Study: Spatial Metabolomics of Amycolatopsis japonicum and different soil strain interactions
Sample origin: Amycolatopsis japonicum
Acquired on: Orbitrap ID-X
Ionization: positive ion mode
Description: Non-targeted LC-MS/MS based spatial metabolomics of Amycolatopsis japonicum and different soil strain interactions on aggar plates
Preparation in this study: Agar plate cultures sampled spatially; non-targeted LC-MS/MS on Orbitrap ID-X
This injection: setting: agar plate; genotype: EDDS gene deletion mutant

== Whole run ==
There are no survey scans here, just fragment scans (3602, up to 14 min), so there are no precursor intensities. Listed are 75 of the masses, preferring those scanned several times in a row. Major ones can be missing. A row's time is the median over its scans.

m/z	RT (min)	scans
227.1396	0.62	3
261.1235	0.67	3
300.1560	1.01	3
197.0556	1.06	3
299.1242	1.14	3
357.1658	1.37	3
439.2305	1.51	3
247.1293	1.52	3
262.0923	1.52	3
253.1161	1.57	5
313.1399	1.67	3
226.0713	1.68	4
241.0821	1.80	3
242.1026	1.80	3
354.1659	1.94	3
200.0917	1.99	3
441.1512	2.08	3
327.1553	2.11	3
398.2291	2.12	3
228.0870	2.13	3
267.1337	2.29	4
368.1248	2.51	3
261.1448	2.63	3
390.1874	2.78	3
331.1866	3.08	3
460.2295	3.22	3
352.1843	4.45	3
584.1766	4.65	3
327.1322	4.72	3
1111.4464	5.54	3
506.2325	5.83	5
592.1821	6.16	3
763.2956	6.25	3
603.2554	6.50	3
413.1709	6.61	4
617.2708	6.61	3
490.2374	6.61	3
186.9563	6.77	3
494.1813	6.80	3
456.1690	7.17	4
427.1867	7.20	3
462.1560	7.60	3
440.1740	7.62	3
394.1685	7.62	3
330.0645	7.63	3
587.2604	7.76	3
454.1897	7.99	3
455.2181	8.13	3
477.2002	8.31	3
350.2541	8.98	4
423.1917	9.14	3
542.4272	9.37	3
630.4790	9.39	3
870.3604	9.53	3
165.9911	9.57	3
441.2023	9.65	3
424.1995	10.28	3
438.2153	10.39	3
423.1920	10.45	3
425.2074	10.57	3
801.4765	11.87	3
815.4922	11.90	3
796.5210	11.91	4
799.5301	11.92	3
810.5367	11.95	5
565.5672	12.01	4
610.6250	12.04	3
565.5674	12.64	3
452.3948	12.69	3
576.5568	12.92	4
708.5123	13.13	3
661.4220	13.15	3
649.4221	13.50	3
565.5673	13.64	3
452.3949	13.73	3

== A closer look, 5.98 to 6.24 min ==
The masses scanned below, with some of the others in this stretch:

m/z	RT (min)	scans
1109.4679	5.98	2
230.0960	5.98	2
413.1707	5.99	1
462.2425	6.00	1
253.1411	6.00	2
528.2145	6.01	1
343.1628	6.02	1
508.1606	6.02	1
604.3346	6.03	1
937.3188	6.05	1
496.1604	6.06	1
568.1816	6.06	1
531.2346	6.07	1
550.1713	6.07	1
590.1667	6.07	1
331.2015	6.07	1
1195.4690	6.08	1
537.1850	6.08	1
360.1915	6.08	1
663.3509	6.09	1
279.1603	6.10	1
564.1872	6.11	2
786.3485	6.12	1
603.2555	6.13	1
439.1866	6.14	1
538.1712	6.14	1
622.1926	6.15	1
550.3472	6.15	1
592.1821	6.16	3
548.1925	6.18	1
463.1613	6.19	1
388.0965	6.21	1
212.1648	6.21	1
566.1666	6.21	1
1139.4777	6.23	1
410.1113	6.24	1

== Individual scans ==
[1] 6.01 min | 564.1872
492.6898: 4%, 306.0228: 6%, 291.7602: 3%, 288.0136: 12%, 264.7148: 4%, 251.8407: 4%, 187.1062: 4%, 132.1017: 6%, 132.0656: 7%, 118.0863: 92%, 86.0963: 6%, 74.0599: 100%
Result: Candidate ion formulas, none certain: C30H30NO10+, score 0.81. Assuming C30H30NO10+: fragment formulas: 132.1017 C6H14NO2+, 132.0656 C5H10NO3+, 118.0863 C5H12NO2+, 86.0963 C5H12N+, 74.0599 C3H8NO+. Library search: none.

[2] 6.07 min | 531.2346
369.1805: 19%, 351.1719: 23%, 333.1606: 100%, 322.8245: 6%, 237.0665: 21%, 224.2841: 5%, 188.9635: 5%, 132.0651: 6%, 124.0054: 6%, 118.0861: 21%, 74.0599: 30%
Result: Best ion formula, uncertain: C27H35N2O9+. Estimated probability 0.73.
Assigned peaks:
  369.1805: C21H25N2O4+
  333.1606: C21H21N2O2+
  237.0665: C14H9N2O2+
  132.0651: C5H10NO3+
  118.0861: C5H12NO2+
  74.0599: C3H8NO+

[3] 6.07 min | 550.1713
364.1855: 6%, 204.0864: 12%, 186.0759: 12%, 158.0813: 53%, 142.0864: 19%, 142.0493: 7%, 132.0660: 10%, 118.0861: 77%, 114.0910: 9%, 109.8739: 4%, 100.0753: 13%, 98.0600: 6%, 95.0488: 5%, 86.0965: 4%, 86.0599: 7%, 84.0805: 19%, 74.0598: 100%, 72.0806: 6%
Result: Candidate ion formulas, none certain: C29H28NO10+, score 0.86. Assuming C29H28NO10+: fragments: 204.0864 C8H14NO5+, 186.0759 C8H12NO4+, 158.0813 C7H12NO3+, 142.0864 C7H12NO2+, 142.0493 C6H8NO3+, 132.0660 C5H10NO3+, 118.0861 C5H12NO2+, 114.0910 C6H12NO+, 100.0753 C5H10NO+, 98.0600 C5H8NO+, 95.0488 C6H7O+, 86.0965 C5H12N+, 86.0599 C4H8NO+, 84.0805 C5H10N+, 74.0598 C3H8NO+, 72.0806 C4H10N+. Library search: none.

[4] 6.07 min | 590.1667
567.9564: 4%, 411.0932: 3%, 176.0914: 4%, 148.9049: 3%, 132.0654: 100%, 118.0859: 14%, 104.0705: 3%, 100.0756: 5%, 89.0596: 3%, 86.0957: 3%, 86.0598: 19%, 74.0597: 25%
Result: Candidate ion formulas, none certain: C31H28NO11+, score 0.64. Assuming C31H28NO11+: assigned product ions: 132.0654 C5H10NO3+, 118.0859 C5H12NO2+, 100.0756 C5H10NO+, 86.0598 C4H8NO+, 74.0597 C3H8NO+. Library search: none.

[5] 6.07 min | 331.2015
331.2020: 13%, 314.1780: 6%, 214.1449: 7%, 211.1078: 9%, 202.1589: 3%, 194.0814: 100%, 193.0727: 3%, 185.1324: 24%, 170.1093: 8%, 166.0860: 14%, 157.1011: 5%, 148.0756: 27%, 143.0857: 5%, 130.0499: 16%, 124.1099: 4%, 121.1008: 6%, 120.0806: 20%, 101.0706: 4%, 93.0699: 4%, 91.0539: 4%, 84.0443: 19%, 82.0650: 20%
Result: Best ion formula, uncertain: C19H27N2O3+. Estimated probability 0.81.
Assigned peaks:
  331.2020: C19H27N2O3+ (precursor)
  211.1078: C10H15N2O3+
  194.0814: C10H12NO3+
  185.1324: C14H17+
  166.0860: C9H12NO2+
  157.1011: C12H13+
  148.0756: C9H10NO+
  143.0857: C11H11+
  130.0499: C5H8NO3+
  121.1008: C9H13+
  120.0806: C8H10N+
  84.0443: C4H6NO+
  82.0650: C5H8N+

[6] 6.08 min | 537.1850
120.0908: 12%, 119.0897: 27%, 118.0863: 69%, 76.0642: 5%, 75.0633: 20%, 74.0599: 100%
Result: By mass alone: 118.0863 C5H12NO2+, 74.0599 C3H8NO+. Candidate ion formulas, none certain: C26H30N2NaO9+, score 0.44. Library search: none.

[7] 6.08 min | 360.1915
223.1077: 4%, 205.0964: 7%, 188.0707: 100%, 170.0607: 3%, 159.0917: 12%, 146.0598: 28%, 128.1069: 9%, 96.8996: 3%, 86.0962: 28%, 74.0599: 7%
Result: Ion C19H26N3O4+, likely [M+H]+ of C19H25N3O4; structure open. Estimated probability 1.00.
Assigned peaks:
  223.1077: C11H15N2O3+
  205.0964: C11H13N2O2+
  188.0707: C11H10NO2+
  159.0917: C10H11N2+
  146.0598: C9H8NO+
  128.1069: C7H14NO+
  86.0962: C5H12N+
  74.0599: C3H8NO+

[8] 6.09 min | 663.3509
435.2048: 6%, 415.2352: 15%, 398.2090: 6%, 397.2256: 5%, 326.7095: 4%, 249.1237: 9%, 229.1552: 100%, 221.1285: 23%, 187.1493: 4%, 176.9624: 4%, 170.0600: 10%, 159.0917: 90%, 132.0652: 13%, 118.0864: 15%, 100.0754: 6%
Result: Ion C35H47N6O7+, likely [M+H]+ of C35H46N6O7; structure open. Estimated probability 0.78.
Assigned peaks:
  249.1237: C13H17N2O3+
  229.1552: C11H21N2O3+
  221.1285: C12H17N2O2+
  170.0600: C11H8NO+
  159.0917: C10H11N2+
  132.0652: C5H10NO3+
  118.0864: C5H12NO2+
  100.0754: C5H10NO+
Ranked candidates for C35H46N6O7 [M+H]+:
  CCC(C)C(NC(=O)C1CCCN1C(=O)C(Cc1c[nH]c2ccccc12)NC(=O)C(Cc1ccccc1)NC(=O)C(N)C(C)O)C(=O)O (in silico): 0.14
  other: 0.86

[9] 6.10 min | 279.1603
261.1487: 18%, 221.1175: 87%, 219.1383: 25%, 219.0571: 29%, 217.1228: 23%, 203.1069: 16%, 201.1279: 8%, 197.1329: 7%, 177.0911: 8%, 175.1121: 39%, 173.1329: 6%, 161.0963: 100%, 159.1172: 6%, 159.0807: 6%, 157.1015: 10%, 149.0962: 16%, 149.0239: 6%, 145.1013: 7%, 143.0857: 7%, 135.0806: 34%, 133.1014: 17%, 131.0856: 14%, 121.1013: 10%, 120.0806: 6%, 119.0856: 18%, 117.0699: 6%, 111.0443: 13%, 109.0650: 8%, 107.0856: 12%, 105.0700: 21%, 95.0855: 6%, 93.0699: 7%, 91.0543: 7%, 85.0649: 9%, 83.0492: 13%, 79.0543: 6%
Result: Level 4: C16H23O4+.
Assigned peaks:
  261.1487: C16H21O3+ loss of H2O
  221.1175: C13H17O3+ loss of C3H6O
  219.1383: C14H19O2+ loss of C2H4O2
  217.1228: C14H17O2+ loss of C2H6O2
  203.1069: C13H15O2+ loss of C3H8O2
  201.1279: C14H17O+ loss of C2H6O3
  197.1329: C15H17+
  177.0911: C11H13O2+
  175.1121: C12H15O+
  173.1329: C13H17+
  161.0963: C11H13O+
  159.1172: C12H15+
  159.0807: C11H11O+
  157.1015: C12H13+
  149.0962: C10H13O+
  149.0239: C8H5O3+
  145.1013: C11H13+
  143.0857: C11H11+
  135.0806: C9H11O+
  133.1014: C10H13+
  131.0856: C10H11+
  121.1013: C9H13+
  119.0856: C9H11+
  117.0699: C9H9+
  111.0443: C6H7O2+
  109.0650: C7H9O+
  107.0856: C8H11+
  105.0700: C8H9+
  95.0855: C7H11+
  93.0699: C7H9+
  91.0543: C7H7+
  85.0649: C5H9O+
  83.0492: C5H7O+
  79.0543: C6H7+

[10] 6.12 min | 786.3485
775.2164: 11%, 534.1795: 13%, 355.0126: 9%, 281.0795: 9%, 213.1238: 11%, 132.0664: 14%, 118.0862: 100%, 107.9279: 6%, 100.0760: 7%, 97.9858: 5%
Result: By mass alone: 118.0862 C5H12NO2+, 100.0760 C5H10NO+. No formula scored well. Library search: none.

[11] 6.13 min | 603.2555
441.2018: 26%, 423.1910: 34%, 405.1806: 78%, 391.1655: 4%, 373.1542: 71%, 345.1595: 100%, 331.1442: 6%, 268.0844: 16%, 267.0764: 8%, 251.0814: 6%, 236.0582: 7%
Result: Ion C30H39N2O11+, likely [M+H]+ of C30H38N2O11; structure open. Estimated probability 0.98.
Assigned peaks:
  441.2018: C24H29N2O6+
  423.1910: C24H27N2O5+
  405.1806: C24H25N2O4+
  345.1595: C22H21N2O2+
  331.1442: C21H19N2O2+
  268.0844: C15H12N2O3+•
  267.0764: C15H11N2O3+
  251.0814: C15H11N2O2+

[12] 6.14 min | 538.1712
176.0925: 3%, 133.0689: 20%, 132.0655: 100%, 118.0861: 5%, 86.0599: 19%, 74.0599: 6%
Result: Candidate ion formulas, none certain: C28H28NO10+, score 0.77. Assuming C28H28NO10+: assigned ions: 132.0655 C5H10NO3+, 118.0861 C5H12NO2+, 86.0599 C4H8NO+, 74.0599 C3H8NO+. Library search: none.

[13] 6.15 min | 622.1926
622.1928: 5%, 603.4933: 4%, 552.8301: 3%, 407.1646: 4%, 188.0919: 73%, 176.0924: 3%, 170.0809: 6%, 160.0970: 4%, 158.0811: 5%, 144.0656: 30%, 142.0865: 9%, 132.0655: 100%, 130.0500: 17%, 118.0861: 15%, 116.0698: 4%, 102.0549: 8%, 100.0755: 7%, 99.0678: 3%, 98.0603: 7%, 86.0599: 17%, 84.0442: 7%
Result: Candidate ion formulas, none certain: C32H32NO12+, score 0.62. Assuming C32H32NO12+: assigned ions: 188.0919 C8H14NO4+, 170.0809 C8H12NO3+, 160.0970 C7H14NO3+, 158.0811 C7H12NO3+, 144.0656 C6H10NO3+, 142.0865 C7H12NO2+, 132.0655 C5H10NO3+, 130.0500 C5H8NO3+, 118.0861 C5H12NO2+, 102.0549 C4H8NO2+, 100.0755 C5H10NO+, 98.0603 C5H8NO+, 86.0599 C4H8NO+, 84.0442 C4H6NO+. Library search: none.

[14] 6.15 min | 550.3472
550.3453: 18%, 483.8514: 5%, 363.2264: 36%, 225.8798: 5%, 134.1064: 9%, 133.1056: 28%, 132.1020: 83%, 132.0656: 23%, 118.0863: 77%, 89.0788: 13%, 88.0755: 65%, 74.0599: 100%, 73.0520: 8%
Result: By mass alone: 132.1020 C6H14NO2+, 132.0656 C5H10NO3+, 118.0863 C5H12NO2+, 88.0755 C4H10NO+, 74.0599 C3H8NO+. Candidate ion formulas, none certain: C25H54NNaO8P+, score 0.15. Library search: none.

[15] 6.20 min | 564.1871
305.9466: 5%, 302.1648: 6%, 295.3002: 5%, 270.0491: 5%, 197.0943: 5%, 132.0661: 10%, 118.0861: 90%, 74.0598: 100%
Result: By mass alone: 118.0861 C5H12NO2+, 74.0598 C3H8NO+. No formula scored well. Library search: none.

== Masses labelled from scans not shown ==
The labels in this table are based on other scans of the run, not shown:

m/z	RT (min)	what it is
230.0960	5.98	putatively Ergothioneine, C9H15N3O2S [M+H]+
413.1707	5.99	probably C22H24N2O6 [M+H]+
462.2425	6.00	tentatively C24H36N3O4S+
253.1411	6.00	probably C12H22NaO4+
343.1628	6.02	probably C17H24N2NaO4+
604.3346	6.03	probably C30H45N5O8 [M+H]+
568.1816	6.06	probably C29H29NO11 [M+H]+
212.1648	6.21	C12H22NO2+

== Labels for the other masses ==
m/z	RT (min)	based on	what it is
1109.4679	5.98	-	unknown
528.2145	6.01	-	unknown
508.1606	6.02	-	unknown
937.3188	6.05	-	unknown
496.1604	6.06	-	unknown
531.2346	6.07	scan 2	tentatively C27H35N2O9+
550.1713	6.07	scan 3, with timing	probably [M+H-H2O]+ of the molecule that gives 568.1816 (C29H29NO11)
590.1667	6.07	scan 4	unknown
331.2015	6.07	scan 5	tentatively C19H27N2O3+
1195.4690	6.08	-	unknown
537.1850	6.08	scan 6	unknown
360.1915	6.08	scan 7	probably C19H25N3O4 [M+H]+
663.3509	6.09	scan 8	probably C35H46N6O7 [M+H]+
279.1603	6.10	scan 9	C16H23O4+
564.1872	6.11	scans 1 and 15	unknown
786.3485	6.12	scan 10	unknown
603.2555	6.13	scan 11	probably C30H38N2O11 [M+H]+
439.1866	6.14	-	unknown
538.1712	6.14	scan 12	unknown
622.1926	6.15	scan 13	unknown
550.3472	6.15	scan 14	unknown
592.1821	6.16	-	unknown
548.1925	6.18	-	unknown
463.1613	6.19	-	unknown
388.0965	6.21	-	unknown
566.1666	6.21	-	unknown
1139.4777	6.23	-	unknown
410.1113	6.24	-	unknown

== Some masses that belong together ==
- At 6.06 min, 2 masses probably come from one molecule, C29H29NO11: 568.1816 [M+H]+ and 550.1713 [M+H-H2O]+.